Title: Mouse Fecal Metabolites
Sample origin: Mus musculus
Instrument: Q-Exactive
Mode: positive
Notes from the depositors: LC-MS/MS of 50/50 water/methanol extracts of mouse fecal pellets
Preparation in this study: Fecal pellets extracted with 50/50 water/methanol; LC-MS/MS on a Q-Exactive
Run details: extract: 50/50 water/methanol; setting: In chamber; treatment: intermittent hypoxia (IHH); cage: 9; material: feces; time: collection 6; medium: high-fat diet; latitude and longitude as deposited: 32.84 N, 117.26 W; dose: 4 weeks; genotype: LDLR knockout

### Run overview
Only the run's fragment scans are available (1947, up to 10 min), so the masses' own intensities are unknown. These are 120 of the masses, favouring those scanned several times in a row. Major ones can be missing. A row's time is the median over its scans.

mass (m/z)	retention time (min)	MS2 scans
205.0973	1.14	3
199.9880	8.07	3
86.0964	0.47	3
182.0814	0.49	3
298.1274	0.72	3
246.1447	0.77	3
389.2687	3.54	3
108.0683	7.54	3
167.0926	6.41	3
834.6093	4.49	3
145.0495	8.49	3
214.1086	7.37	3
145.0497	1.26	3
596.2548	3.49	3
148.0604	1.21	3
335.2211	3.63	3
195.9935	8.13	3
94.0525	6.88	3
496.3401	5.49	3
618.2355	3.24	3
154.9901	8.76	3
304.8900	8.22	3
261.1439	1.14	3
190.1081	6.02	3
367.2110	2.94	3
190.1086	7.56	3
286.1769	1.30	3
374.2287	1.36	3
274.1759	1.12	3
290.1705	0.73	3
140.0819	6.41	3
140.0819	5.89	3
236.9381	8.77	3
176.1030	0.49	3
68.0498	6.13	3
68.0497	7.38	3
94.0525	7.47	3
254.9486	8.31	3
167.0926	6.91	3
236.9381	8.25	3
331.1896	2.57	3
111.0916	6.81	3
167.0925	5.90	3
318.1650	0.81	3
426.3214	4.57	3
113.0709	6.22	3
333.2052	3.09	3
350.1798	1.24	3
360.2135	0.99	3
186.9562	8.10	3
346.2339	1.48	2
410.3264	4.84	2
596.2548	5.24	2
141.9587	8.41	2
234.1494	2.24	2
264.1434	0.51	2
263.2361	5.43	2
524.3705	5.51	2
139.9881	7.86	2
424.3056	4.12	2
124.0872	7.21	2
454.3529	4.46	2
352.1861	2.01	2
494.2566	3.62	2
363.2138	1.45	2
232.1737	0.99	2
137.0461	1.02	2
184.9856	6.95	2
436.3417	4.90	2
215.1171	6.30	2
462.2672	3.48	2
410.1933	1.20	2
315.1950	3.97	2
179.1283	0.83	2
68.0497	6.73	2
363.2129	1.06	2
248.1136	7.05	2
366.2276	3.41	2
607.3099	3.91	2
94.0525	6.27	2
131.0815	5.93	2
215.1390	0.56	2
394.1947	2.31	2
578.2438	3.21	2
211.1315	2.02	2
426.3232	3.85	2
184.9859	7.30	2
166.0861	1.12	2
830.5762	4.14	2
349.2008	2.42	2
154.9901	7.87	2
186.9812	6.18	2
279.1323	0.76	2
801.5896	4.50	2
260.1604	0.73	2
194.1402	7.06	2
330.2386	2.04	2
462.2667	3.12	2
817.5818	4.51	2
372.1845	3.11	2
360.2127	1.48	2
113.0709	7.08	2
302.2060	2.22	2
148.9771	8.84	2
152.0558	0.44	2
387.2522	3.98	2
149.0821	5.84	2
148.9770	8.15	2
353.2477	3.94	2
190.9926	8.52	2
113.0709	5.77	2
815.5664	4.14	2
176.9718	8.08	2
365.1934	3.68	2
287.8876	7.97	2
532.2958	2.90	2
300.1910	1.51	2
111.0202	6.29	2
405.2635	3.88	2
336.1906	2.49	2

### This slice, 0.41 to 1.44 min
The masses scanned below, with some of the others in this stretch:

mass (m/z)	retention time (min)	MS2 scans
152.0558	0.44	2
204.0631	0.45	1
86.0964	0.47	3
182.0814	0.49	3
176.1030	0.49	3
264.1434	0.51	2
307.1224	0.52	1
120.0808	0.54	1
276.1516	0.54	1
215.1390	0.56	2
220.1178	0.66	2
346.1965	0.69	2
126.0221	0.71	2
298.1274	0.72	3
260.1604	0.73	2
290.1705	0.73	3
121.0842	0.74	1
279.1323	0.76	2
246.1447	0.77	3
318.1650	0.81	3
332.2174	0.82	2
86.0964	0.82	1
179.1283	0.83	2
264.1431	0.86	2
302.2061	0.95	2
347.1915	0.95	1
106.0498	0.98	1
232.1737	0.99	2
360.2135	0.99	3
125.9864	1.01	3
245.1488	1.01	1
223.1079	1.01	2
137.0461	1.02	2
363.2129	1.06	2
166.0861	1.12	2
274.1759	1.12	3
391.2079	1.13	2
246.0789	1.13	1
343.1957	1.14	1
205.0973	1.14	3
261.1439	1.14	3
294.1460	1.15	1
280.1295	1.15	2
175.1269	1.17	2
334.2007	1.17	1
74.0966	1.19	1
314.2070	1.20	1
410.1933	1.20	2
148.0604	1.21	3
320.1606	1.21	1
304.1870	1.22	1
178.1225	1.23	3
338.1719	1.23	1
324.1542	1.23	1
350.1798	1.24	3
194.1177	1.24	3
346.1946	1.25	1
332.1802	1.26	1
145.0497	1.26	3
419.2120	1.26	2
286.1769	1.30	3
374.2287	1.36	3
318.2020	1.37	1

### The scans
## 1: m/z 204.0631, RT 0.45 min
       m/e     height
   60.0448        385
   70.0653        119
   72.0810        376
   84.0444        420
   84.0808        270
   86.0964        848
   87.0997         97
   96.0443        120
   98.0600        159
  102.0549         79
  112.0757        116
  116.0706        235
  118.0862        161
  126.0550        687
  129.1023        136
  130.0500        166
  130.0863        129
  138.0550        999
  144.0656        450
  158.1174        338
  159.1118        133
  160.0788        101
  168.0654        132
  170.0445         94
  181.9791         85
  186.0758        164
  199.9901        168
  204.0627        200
Ion formula C9H11NNaO3+; adduct and structure open. Another ion of the same compound would help confirm this. Estimated probability 0.91.
Fragment ions:
  204.0627 = C9H11NNaO3+ (precursor)
  168.0654 = C8H10NO3+ (loss of CHNa)
  144.0656 = C6H10NO3+ (loss of C3HNa)
  138.0550 = C7H8NO2+ (loss of C2H3NaO)
  130.0500 = C5H8NO3+ (loss of C4H3Na)
  126.0550 = C6H8NO2+ (loss of C3H3NaO)
  116.0706 = C5H10NO2+ (loss of C4HNaO)
  112.0757 = C6H10NO+ (loss of C3HNaO2)
  102.0549 = C4H8NO2+
  98.0600 = C5H8NO+
  96.0443 = C5H6NO+
  84.0808 = C5H10N+
  84.0444 = C4H6NO+
  70.0653 = C4H8N+
  60.0448 = C2H6NO+

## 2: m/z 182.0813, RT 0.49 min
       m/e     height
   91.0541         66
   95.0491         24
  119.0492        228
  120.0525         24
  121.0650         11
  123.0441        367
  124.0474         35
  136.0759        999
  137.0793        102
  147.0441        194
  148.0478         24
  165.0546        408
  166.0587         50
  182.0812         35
C9H11NO3, seen as [M+H]+. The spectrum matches Tyrosine, c1(CC(N)C(=O)O)ccc(O)cc1 (MSI level 2). Class: Carboxylic acids and derivatives.
Fragment ions:
  182.0812 = C9H12NO3+ (precursor)
  165.0546 = C9H9O3+ (loss of NH3)
  147.0441 = C9H7O2+ (loss of H2O + NH3)
  136.0759 = C8H10NO+ (loss of CH2O2)
  123.0441 = C7H7O2+ (loss of C2H5NO)
  121.0650 = C8H9O+ (loss of CH3NO2)
  119.0492 = C8H7O+ (loss of CH5NO2)
  95.0491 = C6H7O+ (loss of C3H5NO2)
  91.0541 = C7H7+ (loss of C2H5NO3)

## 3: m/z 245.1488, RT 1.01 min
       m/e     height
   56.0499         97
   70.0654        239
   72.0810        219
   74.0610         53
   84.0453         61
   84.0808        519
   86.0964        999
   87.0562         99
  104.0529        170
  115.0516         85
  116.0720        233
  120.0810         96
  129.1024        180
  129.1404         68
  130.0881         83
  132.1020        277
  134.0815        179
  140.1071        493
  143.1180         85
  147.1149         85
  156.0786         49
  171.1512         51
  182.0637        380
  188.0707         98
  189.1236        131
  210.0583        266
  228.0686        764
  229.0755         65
C11H21N2O4+; most likely C11H20N2O4 as [M+H]+. No structure assigned. Estimated probability 0.79. Class: Carboxylic acids and derivatives.
Fragment ions:
  189.1236 = C8H17N2O3+ (loss of C3H4O)
  143.1180 = C7H15N2O+
  140.1071 = C8H14NO+
  134.0815 = C5H12NO3+
  132.1020 = C6H14NO2+
  129.1024 = C6H13N2O+
  120.0810 = C8H10N+
  87.0562 = C3H7N2O+
  86.0964 = C5H12N+
  84.0808 = C5H10N+
  84.0453 = C4H6NO+
  74.0610 = C3H8NO+
  72.0810 = C4H10N+
  70.0654 = C4H8N+
  56.0499 = C3H6N+

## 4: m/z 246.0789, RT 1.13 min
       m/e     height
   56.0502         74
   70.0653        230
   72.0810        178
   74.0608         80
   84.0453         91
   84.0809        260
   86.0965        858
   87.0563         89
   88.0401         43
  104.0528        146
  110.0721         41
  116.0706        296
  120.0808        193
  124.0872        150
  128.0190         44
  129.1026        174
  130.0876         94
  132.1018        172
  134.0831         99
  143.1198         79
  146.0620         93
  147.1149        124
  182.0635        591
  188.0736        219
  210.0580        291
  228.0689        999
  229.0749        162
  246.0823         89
Tentative composition C10H16NO4S+. Estimated probability 0.54.
Fragment ions:
  246.0823 = C10H16NO4S+ (precursor)
  228.0689 = C10H14NO3S+ (loss of H2O)
  210.0580 = C10H12NO2S+ (loss of 2 H2O)
  188.0736 = C8H14NO2S+ (loss of C2H2O2)
  182.0635 = C9H12NOS+ (loss of CH2O2 + H2O)
  132.1018 = C6H14NO2+
  120.0808 = C8H10N+
  116.0706 = C5H10NO2+
  104.0528 = C4H10NS+
  88.0401 = C3H6NO2+
  86.0965 = C5H12N+
  84.0809 = C5H10N+
  84.0453 = C4H6NO+
  74.0608 = C3H8NO+
  72.0810 = C4H10N+
  70.0653 = C4H8N+
  56.0502 = C3H6N+

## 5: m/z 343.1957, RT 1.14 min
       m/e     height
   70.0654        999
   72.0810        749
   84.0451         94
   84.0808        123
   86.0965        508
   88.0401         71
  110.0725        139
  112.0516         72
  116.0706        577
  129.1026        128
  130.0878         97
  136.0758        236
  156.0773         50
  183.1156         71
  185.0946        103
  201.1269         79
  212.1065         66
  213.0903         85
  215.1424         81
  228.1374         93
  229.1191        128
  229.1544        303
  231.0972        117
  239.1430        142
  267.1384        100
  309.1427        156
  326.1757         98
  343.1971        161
C15H27N4O5+; most likely C15H26N4O5 as [M+H]+. No structure assigned. Estimated probability 0.99.
Fragment ions:
  343.1971 = C15H27N4O5+ (precursor)
  231.0972 = C9H15N2O5+
  229.1544 = C11H21N2O3+
  229.1191 = C10H17N2O4+
  212.1065 = C14H14NO+
  185.0946 = C11H11N3+•
  156.0773 = C6H10N3O2+
  136.0758 = C8H10NO+
  129.1026 = C6H13N2O+
  116.0706 = C5H10NO2+
  88.0401 = C3H6NO2+
  86.0965 = C5H12N+
  84.0808 = C5H10N+
  84.0451 = C4H6NO+
  72.0810 = C4H10N+
  70.0654 = C4H8N+

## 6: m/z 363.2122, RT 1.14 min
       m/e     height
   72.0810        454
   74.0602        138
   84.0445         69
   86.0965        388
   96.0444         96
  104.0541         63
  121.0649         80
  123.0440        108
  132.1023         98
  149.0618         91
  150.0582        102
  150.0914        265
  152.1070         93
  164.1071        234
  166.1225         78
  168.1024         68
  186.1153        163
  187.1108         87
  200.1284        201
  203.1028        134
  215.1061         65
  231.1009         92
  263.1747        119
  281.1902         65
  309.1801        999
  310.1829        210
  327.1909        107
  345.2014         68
C16H31N2O7+; most likely C16H30N2O7 as [M+H]+. No structure assigned. Estimated probability 0.83.
Fragment ions:
  345.2014 = C16H29N2O6+ (loss of H2O)
  327.1909 = C16H27N2O5+ (loss of 2 H2O)
  309.1801 = C16H25N2O4+ (loss of 3 H2O)
  263.1747 = C15H23N2O2+
  231.1009 = C14H15O3+
  215.1061 = C14H15O2+
  203.1028 = C8H15N2O4+
  200.1284 = C10H18NO3+
  187.1108 = C13H15O+
  186.1153 = C12H14N2+•
  168.1024 = C9H14NO2+
  166.1225 = C10H16NO+
  164.1071 = C10H14NO+
  152.1070 = C9H14NO+
  150.0914 = C9H12NO+
  132.1023 = C6H14NO2+
  123.0440 = C7H7O2+
  121.0649 = C8H9O+
  96.0444 = C5H6NO+
  86.0965 = C5H12N+
  84.0445 = C4H6NO+
  74.0602 = C3H8NO+
  72.0810 = C4H10N+

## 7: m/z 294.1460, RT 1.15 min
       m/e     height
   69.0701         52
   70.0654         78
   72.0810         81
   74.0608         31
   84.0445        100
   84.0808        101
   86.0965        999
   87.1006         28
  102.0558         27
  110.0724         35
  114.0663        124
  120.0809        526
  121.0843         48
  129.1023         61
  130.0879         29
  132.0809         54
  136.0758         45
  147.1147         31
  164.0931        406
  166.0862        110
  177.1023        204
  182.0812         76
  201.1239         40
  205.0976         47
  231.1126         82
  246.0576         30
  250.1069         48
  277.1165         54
C14H20N3O4+; most likely C14H19N3O4 as [M+H]+. No structure assigned. Estimated probability 0.95.
Fragment ions:
  277.1165 = C14H17N2O4+ (loss of NH3)
  250.1069 = C13H16NO4+ (loss of CH4N2)
  231.1126 = C13H15N2O2+ (loss of CH5NO2)
  205.0976 = C11H13N2O2+ (loss of C3H7NO2)
  201.1239 = C9H17N2O3+ (loss of C5H3NO)
  182.0812 = C9H12NO3+
  177.1023 = C10H13N2O+
  166.0862 = C9H12NO2+
  136.0758 = C8H10NO+
  132.0809 = C9H10N+
  129.1023 = C6H13N2O+
  120.0809 = C8H10N+
  114.0663 = C4H8N3O+
  86.0965 = C5H12N+
  84.0808 = C5H10N+
  84.0445 = C4H6NO+
  72.0810 = C4H10N+
  70.0654 = C4H8N+
  69.0701 = C5H9+

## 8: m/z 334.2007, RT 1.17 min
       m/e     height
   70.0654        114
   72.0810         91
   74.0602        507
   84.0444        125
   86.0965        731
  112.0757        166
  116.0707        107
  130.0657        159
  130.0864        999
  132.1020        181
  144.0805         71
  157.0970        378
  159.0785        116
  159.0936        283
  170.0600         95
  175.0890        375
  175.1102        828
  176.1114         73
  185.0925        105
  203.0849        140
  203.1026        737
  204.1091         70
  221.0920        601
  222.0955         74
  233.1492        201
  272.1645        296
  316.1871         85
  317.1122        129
Low-mass fragments fit 144.0805 C10H10N+, 130.0657 C9H8N+, 116.0707 C5H10NO2+, 86.0965 C5H12N+, 84.0444 C4H6NO+, 74.0602 C3H8NO+, 72.0810 C4H10N+, 70.0654 C4H8N+.

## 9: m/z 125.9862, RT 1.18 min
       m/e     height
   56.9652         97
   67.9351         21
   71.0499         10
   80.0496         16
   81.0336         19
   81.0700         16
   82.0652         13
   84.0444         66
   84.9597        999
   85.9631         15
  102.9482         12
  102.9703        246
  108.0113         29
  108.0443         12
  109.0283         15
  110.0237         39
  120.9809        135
Reads as calcium adduct ion (CaC3H4NO2+). Estimated probability 0.65.

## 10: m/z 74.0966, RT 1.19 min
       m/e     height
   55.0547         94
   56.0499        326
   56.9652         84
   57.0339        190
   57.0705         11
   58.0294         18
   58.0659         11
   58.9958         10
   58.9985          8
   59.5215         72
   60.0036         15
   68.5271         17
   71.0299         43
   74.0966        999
Tentative composition C4H12N+.

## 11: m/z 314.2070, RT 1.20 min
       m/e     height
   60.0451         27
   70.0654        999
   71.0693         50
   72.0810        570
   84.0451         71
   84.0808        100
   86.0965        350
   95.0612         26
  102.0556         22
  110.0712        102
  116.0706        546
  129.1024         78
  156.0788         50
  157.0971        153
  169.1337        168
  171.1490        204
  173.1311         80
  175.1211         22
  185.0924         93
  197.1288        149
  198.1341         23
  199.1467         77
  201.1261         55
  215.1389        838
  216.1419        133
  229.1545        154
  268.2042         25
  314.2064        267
C15H28N3O4+; most likely C15H27N3O4 as [M+H]+. No structure assigned. Estimated probability 0.96.
Fragment ions:
  314.2064 = C15H28N3O4+ (precursor)
  229.1545 = C11H21N2O3+ (loss of C4H7NO)
  215.1389 = C10H19N2O3+ (loss of C5H9NO)
  197.1288 = C10H17N2O2+
  185.0924 = C8H13N2O3+
  171.1490 = C9H19N2O+
  169.1337 = C9H17N2O+
  157.0971 = C7H13N2O2+
  129.1024 = C6H13N2O+
  116.0706 = C5H10NO2+
  110.0712 = C5H8N3+
  86.0965 = C5H12N+
  84.0808 = C5H10N+
  84.0451 = C4H6NO+
  72.0810 = C4H10N+
  70.0654 = C4H8N+

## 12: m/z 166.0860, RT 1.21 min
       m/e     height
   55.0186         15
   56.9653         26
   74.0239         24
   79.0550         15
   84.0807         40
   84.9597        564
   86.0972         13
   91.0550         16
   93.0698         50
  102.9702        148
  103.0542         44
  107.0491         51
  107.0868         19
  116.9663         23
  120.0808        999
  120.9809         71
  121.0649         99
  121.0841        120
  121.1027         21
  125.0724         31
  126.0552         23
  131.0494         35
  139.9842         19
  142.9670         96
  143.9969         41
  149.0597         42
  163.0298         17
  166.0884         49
[M+H]+ of C9H11NO2, probably Phenylalanine, NC(Cc1ccccc1)C(=O)O. Estimated probability 0.81.
Chance of each structure for C9H11NO2 [M+H]+:
  Phenylalanine, NC(Cc1ccccc1)C(=O)O (81%)
  something else (19%)
Fragment ions:
  149.0597 = C9H9O2+ (loss of NH3)
  121.0649 = C8H9O+ (loss of CH3NO)
  120.0808 = C8H10N+ phenylalanine immonium
  107.0491 = C7H7O+ (loss of C2H5NO)
  103.0542 = C8H7+ (loss of CH5NO2)
  93.0698 = C7H9+ (piece *Cc1ccccc1)

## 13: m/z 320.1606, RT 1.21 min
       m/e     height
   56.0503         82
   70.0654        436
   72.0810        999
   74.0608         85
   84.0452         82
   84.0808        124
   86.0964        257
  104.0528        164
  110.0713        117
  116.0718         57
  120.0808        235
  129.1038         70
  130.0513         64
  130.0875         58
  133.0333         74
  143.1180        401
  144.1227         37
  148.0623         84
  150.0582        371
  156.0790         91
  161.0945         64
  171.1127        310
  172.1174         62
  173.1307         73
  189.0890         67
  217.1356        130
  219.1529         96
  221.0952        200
C13H26N3O4S+; most likely C13H25N3O4S as [M+H]+. No structure assigned. Estimated probability 0.99.
Chance of each structure for C13H25N3O4S [M+H]+:
  Val-Ala-Met, CSCCC(NC(=O)C(C)NC(=O)C(N)C(C)C)C(=O)O (28%)
  something else (72%)
Fragment ions:
  221.0952 = C8H17N2O3S+ (loss of C5H9NO)
  219.1529 = C10H23N2OS+
  217.1356 = C10H21N2OS+
  171.1127 = C8H15N2O2+
  150.0582 = C5H12NO2S+
  143.1180 = C7H15N2O+
  130.0875 = C6H12NO2+
  120.0808 = C8H10N+
  116.0718 = C5H10NO2+
  110.0713 = C5H8N3+
  104.0528 = C4H10NS+
  86.0964 = C5H12N+
  84.0808 = C5H10N+
  84.0452 = C4H6NO+
  74.0608 = C3H8NO+
  72.0810 = C4H10N+
  70.0654 = C4H8N+
  56.0503 = C3H6N+

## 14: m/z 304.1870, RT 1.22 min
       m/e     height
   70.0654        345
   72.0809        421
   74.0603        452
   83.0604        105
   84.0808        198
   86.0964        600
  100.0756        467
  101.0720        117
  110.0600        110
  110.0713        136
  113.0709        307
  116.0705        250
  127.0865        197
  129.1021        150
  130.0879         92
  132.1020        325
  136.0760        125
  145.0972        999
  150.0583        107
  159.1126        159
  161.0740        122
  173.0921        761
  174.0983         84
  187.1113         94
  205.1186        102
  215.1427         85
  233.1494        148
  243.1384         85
C13H26N3O5+; most likely C13H25N3O5 as [M+H]+. No structure assigned. Estimated probability 0.96.
Chance of each structure for C13H25N3O5 [M+H]+:
  Thr-Ala-Ile, CCC(C)C(NC(=O)C(C)NC(=O)C(N)C(C)O)C(=O)O (8%)
  Thr-Ala-Leu, CC(C)CC(NC(=O)C(C)NC(=O)C(N)C(C)O)C(=O)O (5%)
  Ala-Thr-Ile, CCC(C)C(NC(=O)C(NC(=O)C(C)N)C(C)O)C(=O)O (3%)
  something else (84%)
Fragment ions:
  233.1494 = C10H21N2O4+ (loss of C3H5NO)
  205.1186 = C8H17N2O4+ (loss of C5H9NO)
  173.0921 = C7H13N2O3+
  159.1126 = C7H15N2O2+
  145.0972 = C6H13N2O2+
  136.0760 = C8H10NO+
  132.1020 = C6H14NO2+
  129.1021 = C6H13N2O+
  127.0865 = C6H11N2O+
  116.0705 = C5H10NO2+
  113.0709 = C5H9N2O+
  110.0713 = C5H8N3+
  110.0600 = C6H8NO+
  101.0720 = C4H9N2O+
  100.0756 = C5H10NO+
  86.0964 = C5H12N+
  84.0808 = C5H10N+
  83.0604 = C4H7N2+
  74.0603 = C3H8NO+
  72.0809 = C4H10N+
  70.0654 = C4H8N+

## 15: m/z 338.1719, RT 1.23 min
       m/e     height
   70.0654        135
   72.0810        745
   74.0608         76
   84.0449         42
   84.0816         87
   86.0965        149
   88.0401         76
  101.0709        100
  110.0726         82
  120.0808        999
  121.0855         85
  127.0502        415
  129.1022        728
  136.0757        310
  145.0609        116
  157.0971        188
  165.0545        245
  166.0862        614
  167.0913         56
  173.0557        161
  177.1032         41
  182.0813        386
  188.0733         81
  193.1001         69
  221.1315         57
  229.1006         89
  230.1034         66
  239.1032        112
[M+H]+ of C16H23N3O5; a weak lead is Val-Gly-Tyr, CC(C)C(N)C(=O)NCC(=O)NC(Cc1ccc(O)cc1)C(=O)O or something close to it. Estimated probability 0.52.
Chance of each structure for C16H23N3O5 [M+H]+:
  Val-Gly-Tyr, CC(C)C(N)C(=O)NCC(=O)NC(Cc1ccc(O)cc1)C(=O)O (34%)
  Gly-Val-Tyr, CC(C)C(NC(=O)CN)C(=O)NC(Cc1ccc(O)cc1)C(=O)O (8%)
  something else (58%)
Fragment ions:
  239.1032 = C11H15N2O4+ (loss of C5H9NO)
  230.1034 = C10H16NO5+
  193.1001 = C15H13+
  182.0813 = C9H12NO3+
  177.1032 = C10H13N2O+
  173.0557 = C6H9N2O4+
  166.0862 = C9H12NO2+
  165.0545 = C9H9O3+
  157.0971 = C7H13N2O2+
  145.0609 = C5H9N2O3+
  136.0757 = C8H10NO+
  129.1022 = C6H13N2O+
  127.0502 = C5H7N2O2+
  120.0808 = C8H10N+
  101.0709 = C4H9N2O+
  88.0401 = C3H6NO2+
  86.0965 = C5H12N+
  84.0816 = C5H10N+
  84.0449 = C4H6NO+
  74.0608 = C3H8NO+
  72.0810 = C4H10N+
  70.0654 = C4H8N+

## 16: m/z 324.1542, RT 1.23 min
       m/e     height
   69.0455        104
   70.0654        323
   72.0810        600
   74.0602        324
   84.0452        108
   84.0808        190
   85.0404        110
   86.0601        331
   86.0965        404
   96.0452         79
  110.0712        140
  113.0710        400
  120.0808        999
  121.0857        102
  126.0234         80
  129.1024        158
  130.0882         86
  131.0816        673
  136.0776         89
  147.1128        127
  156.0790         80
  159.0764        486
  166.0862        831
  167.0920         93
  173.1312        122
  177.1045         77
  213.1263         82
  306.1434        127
[M+H]+ of C15H21N3O5; a weak lead is Gly-Thr-Phe, CC(O)C(NC(=O)CN)C(=O)NC(Cc1ccccc1)C(=O)O or something close to it. Estimated probability 0.63. Class: Carboxylic acids and derivatives.
Fragment ions:
  306.1434 = C15H20N3O4+ (loss of H2O)
  173.1312 = C13H17+
  166.0862 = C9H12NO2+
  159.0764 = C6H11N2O3+
  147.1128 = C6H15N2O2+
  131.0816 = C5H11N2O2+
  129.1024 = C6H13N2O+
  120.0808 = C8H10N+
  113.0710 = C5H9N2O+
  110.0712 = C5H8N3+
  96.0452 = C5H6NO+
  86.0965 = C5H12N+
  86.0601 = C4H8NO+
  85.0404 = C3H5N2O+
  84.0808 = C5H10N+
  84.0452 = C4H6NO+
  74.0602 = C3H8NO+
  72.0810 = C4H10N+
  70.0654 = C4H8N+
  69.0455 = C3H5N2+

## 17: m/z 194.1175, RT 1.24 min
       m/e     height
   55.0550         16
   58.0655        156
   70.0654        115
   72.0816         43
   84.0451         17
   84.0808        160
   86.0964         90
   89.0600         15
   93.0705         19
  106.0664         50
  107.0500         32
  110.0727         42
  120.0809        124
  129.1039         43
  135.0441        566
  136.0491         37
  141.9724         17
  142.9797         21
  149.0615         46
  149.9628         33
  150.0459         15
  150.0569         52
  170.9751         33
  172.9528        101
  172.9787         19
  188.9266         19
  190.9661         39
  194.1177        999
Ion formula C11H16NO2+; adduct and structure open. Estimated probability 0.99.
Fragment ions:
  194.1177 = C11H16NO2+ (precursor)
  135.0441 = C8H7O2+ (loss of C3H9N)
  120.0809 = C8H10N+ (loss of C3H6O2)
  107.0500 = C7H7O+ (loss of C4H9NO)
  106.0664 = C7H8N+ (loss of C4H8O2)
  86.0964 = C5H12N+
  84.0808 = C5H10N+
  72.0816 = C4H10N+
  70.0654 = C4H8N+
  58.0655 = C3H8N+

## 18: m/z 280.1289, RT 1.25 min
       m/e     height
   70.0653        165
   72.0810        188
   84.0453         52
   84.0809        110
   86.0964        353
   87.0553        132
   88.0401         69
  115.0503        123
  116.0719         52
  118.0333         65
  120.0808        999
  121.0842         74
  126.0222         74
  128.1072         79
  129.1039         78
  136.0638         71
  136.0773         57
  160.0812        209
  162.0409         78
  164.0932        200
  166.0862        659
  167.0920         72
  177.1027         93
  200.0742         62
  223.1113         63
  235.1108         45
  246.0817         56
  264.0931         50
C13H18N3O4+; most likely C13H17N3O4 as [M+H]+. No structure assigned. Estimated probability 1.00. Class: Carboxylic acids and derivatives.
Chance of each structure for C13H17N3O4 [M+H]+:
  Gly-Gly-Phe, NCC(=O)NCC(=O)NC(Cc1ccccc1)C(=O)O (24%)
  something else (76%)
Fragment ions:
  177.1027 = C10H13N2O+
  166.0862 = C9H12NO2+
  164.0932 = C9H12N2O+•
  128.1072 = C7H14NO+
  120.0808 = C8H10N+
  116.0719 = C5H10NO2+
  115.0503 = C4H7N2O2+
  88.0401 = C3H6NO2+
  87.0553 = C3H7N2O+
  86.0964 = C5H12N+
  84.0809 = C5H10N+
  84.0453 = C4H6NO+
  72.0810 = C4H10N+
  70.0653 = C4H8N+

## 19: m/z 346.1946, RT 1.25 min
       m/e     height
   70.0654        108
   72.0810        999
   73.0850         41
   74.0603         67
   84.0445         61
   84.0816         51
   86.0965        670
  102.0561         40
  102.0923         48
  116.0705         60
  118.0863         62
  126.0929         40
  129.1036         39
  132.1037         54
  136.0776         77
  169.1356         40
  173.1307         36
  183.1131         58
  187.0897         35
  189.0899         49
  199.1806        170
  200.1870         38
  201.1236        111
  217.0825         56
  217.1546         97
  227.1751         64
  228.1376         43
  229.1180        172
C15H28N3O6+; most likely C15H27N3O6 as [M+H]+. No structure assigned. Estimated probability 0.99.
Fragment ions:
  229.1180 = C10H17N2O4+
  227.1751 = C12H23N2O2+
  217.1546 = C10H21N2O3+
  217.0825 = C8H13N2O5+
  201.1236 = C9H17N2O3+
  199.1806 = C11H23N2O+
  183.1131 = C9H15N2O2+
  118.0863 = C5H12NO2+
  116.0705 = C5H10NO2+
  102.0923 = C5H12NO+
  102.0561 = C4H8NO2+
  86.0965 = C5H12N+
  84.0816 = C5H10N+
  84.0445 = C4H6NO+
  74.0603 = C3H8NO+
  72.0810 = C4H10N+
  70.0654 = C4H8N+

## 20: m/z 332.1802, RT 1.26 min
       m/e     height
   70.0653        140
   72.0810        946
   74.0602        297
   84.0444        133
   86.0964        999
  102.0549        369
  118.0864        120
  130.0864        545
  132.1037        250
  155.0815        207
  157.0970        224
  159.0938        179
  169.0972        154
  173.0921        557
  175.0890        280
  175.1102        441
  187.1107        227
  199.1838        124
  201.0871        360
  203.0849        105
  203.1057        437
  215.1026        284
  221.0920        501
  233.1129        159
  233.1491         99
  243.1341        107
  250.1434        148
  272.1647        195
C14H26N3O6+; most likely C14H25N3O6 as [M+H]+. No structure assigned. Estimated probability 0.99.
Fragment ions:
  243.1341 = C11H19N2O4+ (loss of C3H7NO2)
  233.1491 = C10H21N2O4+ (loss of C4H5NO2)
  233.1129 = C9H17N2O5+ (loss of C5H9NO)
  221.0920 = C11H13N2O3+
  215.1026 = C9H15N2O4+
  203.1057 = C13H15O2+
  201.0871 = C8H13N2O4+
  175.1102 = C10H13N3+•
  173.0921 = C7H13N2O3+
  169.0972 = C8H13N2O2+
  157.0970 = C7H13N2O2+
  155.0815 = C7H11N2O2+
  130.0864 = C6H12NO2+
  118.0864 = C5H12NO2+
  102.0549 = C4H8NO2+
  86.0964 = C5H12N+
  84.0444 = C4H6NO+
  74.0602 = C3H8NO+
  72.0810 = C4H10N+
  70.0653 = C4H8N+

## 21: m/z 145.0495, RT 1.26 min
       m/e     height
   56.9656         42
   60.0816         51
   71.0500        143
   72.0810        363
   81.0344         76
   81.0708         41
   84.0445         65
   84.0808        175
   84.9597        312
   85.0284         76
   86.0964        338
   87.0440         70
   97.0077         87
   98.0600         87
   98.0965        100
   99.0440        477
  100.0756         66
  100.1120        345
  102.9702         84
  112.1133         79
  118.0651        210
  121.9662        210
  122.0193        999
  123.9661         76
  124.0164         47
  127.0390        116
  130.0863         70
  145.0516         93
Mass differences fit H2O to 127.0390, CH2O2 to 99.0440, C2H2O3 to 71.0500. Low-mass fragments fit 87.0440 C4H7O2+, 85.0284 C4H5O2+, 84.0445 C4H6NO+, 81.0344 C5H5O+, 71.0500 C4H7O+.

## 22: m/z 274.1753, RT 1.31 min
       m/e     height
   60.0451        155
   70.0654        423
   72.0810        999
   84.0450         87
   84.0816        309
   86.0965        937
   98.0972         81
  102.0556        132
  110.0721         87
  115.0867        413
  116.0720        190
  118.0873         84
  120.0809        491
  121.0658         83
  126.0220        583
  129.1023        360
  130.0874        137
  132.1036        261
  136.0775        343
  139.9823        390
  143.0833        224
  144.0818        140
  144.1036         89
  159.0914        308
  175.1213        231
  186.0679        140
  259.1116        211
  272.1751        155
Tentative composition C12H24N3O4+. Another ion of the same compound would help confirm this. Estimated probability 0.75.
Fragment ions:
  159.0914 = C10H11N2+
  144.0818 = C10H10N+
  130.0874 = C6H12NO2+
  129.1023 = C6H13N2O+
  121.0658 = C8H9O+
  120.0809 = C8H10N+
  118.0873 = C5H12NO2+
  115.0867 = C5H11N2O+
  110.0721 = C5H8N3+
  102.0556 = C4H8NO2+
  98.0972 = C6H12N+
  86.0965 = C5H12N+
  84.0816 = C5H10N+
  84.0450 = C4H6NO+
  72.0810 = C4H10N+
  70.0654 = C4H8N+
  60.0451 = C2H6NO+

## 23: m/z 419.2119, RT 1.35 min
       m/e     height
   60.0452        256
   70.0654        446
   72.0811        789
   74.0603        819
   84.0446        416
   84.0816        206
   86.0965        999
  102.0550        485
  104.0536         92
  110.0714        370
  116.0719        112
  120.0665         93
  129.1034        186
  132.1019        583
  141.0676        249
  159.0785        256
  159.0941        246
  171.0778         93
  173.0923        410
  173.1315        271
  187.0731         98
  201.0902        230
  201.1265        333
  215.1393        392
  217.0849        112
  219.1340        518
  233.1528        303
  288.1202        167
C17H31N4O8+; most likely C17H30N4O8 as [M+H]+. No structure assigned. Estimated probability 0.97. Class: Polypeptides.
Fragment ions:
  288.1202 = C11H18N3O6+
  233.1528 = C15H21O2+
  219.1340 = C9H19N2O4+
  217.0849 = C13H13O3+
  215.1393 = C10H19N2O3+
  201.1265 = C14H17O+
  201.0902 = C13H13O2+
  173.1315 = C13H17+
  173.0923 = C7H13N2O3+
  171.0778 = C7H11N2O3+
  159.0785 = C9H9N3+•
  132.1019 = C6H14NO2+
  129.1034 = C6H13N2O+
  120.0665 = C4H10NO3+
  110.0714 = C5H8N3+
  102.0550 = C4H8NO2+
  86.0965 = C5H12N+
  84.0816 = C5H10N+
  84.0446 = C4H6NO+
  74.0603 = C3H8NO+
  72.0811 = C4H10N+
  70.0654 = C4H8N+
  60.0452 = C2H6NO+

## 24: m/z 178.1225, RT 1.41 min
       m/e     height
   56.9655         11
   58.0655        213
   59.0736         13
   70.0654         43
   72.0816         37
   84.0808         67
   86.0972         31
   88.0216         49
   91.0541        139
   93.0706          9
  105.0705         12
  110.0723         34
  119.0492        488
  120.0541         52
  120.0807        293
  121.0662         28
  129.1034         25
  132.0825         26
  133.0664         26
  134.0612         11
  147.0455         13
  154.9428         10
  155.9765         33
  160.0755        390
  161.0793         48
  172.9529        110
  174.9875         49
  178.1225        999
Ion formula C11H16NO+; adduct and structure open. Estimated probability 0.98.
Chance of each structure for C11H16NO [M]+:
  trimethyl(phenacyl)azanium, C[N+](C)(C)CC(=O)c1ccccc1 (39%)
  something else (61%)
Fragment ions:
  178.1225 = C11H16NO+ (precursor)
  120.0807 = C8H10N+ (loss of C3H6O)
  119.0492 = C8H7O+ (loss of C3H9N)
  91.0541 = C7H7+ (loss of C4H9NO)
  86.0972 = C5H12N+ (loss of C6H4O)
  84.0808 = C5H10N+ (loss of C6H6O)
  72.0816 = C4H10N+
  70.0654 = C4H8N+
  58.0655 = C3H8N+

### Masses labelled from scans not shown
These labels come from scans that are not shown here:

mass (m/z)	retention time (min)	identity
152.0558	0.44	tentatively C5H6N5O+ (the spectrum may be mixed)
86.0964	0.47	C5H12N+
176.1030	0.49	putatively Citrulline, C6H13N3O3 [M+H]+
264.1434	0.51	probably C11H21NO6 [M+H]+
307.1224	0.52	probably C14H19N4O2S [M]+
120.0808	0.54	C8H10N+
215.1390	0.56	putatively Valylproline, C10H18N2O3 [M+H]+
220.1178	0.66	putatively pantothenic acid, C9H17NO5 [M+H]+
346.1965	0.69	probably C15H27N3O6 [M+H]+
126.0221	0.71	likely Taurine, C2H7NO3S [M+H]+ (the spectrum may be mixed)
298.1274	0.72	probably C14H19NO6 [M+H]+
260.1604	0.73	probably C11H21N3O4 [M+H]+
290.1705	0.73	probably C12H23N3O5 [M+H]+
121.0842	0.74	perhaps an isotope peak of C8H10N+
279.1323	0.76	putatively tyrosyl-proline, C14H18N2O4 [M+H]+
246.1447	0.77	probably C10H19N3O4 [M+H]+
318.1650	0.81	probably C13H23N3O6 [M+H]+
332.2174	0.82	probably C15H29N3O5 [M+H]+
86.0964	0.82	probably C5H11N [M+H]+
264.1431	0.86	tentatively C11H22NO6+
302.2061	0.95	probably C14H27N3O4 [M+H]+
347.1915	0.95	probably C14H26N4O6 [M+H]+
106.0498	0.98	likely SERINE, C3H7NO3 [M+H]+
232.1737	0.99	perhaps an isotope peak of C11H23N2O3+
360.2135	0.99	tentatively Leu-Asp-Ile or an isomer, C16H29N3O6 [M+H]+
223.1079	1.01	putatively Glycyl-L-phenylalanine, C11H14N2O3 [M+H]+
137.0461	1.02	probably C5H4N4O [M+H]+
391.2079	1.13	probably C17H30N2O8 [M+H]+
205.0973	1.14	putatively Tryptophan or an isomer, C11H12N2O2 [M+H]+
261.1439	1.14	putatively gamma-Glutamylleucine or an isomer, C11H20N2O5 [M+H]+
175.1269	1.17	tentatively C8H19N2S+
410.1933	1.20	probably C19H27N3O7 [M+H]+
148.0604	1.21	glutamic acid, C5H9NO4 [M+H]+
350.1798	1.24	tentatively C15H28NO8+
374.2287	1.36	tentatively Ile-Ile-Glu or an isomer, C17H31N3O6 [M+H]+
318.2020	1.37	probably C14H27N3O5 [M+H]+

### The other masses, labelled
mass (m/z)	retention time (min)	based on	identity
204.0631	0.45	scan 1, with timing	probably [M+Na]+ of the molecule that gives 182.0814 (putatively Tyrosine)
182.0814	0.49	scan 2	putatively Tyrosine, C9H11NO3 [M+H]+
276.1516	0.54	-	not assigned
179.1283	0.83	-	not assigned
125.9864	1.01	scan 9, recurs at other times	probably a calcium adduct ion (perhaps background, or a peak's tail)
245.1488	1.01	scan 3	probably C11H20N2O4 [M+H]+
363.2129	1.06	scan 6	probably C16H30N2O7 [M+H]+
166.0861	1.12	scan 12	likely Phenylalanine, C9H11NO2 [M+H]+
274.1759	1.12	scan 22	tentatively C12H24N3O4+
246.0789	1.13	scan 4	tentatively C10H16NO4S+
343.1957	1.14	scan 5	probably C15H26N4O5 [M+H]+
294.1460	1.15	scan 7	probably C14H19N3O4 [M+H]+
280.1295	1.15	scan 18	probably C13H17N3O4 [M+H]+
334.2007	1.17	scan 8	not assigned
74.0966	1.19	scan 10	tentatively C4H12N+
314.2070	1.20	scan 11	probably C15H27N3O4 [M+H]+
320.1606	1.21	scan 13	probably C13H25N3O4S [M+H]+
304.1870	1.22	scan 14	probably C13H25N3O5 [M+H]+
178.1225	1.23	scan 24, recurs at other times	C11H16NO+ (perhaps background, or a peak's tail)
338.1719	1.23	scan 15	tentatively Val-Gly-Tyr or an isomer, C16H23N3O5 [M+H]+
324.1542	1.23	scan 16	tentatively Gly-Thr-Phe or an isomer, C15H21N3O5 [M+H]+
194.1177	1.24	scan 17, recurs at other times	C11H16NO2+ (perhaps background, or a peak's tail)
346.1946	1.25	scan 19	probably C15H27N3O6 [M+H]+
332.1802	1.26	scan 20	probably C14H25N3O6 [M+H]+
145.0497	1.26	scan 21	not assigned
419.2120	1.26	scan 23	probably C17H30N4O8 [M+H]+
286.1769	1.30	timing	probably [M+H-H2O]+ of the molecule that gives 304.1870 (C13H25N3O5)

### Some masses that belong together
- At 0.49 min, 2 masses probably come from one molecule, putatively Tyrosine (C9H11NO3): 182.0814 [M+H]+ and 204.0631 [M+Na]+.
- At 1.22 min, 2 masses probably come from one molecule, C13H25N3O5: 304.1870 [M+H]+ and 286.1769 [M+H-H2O]+.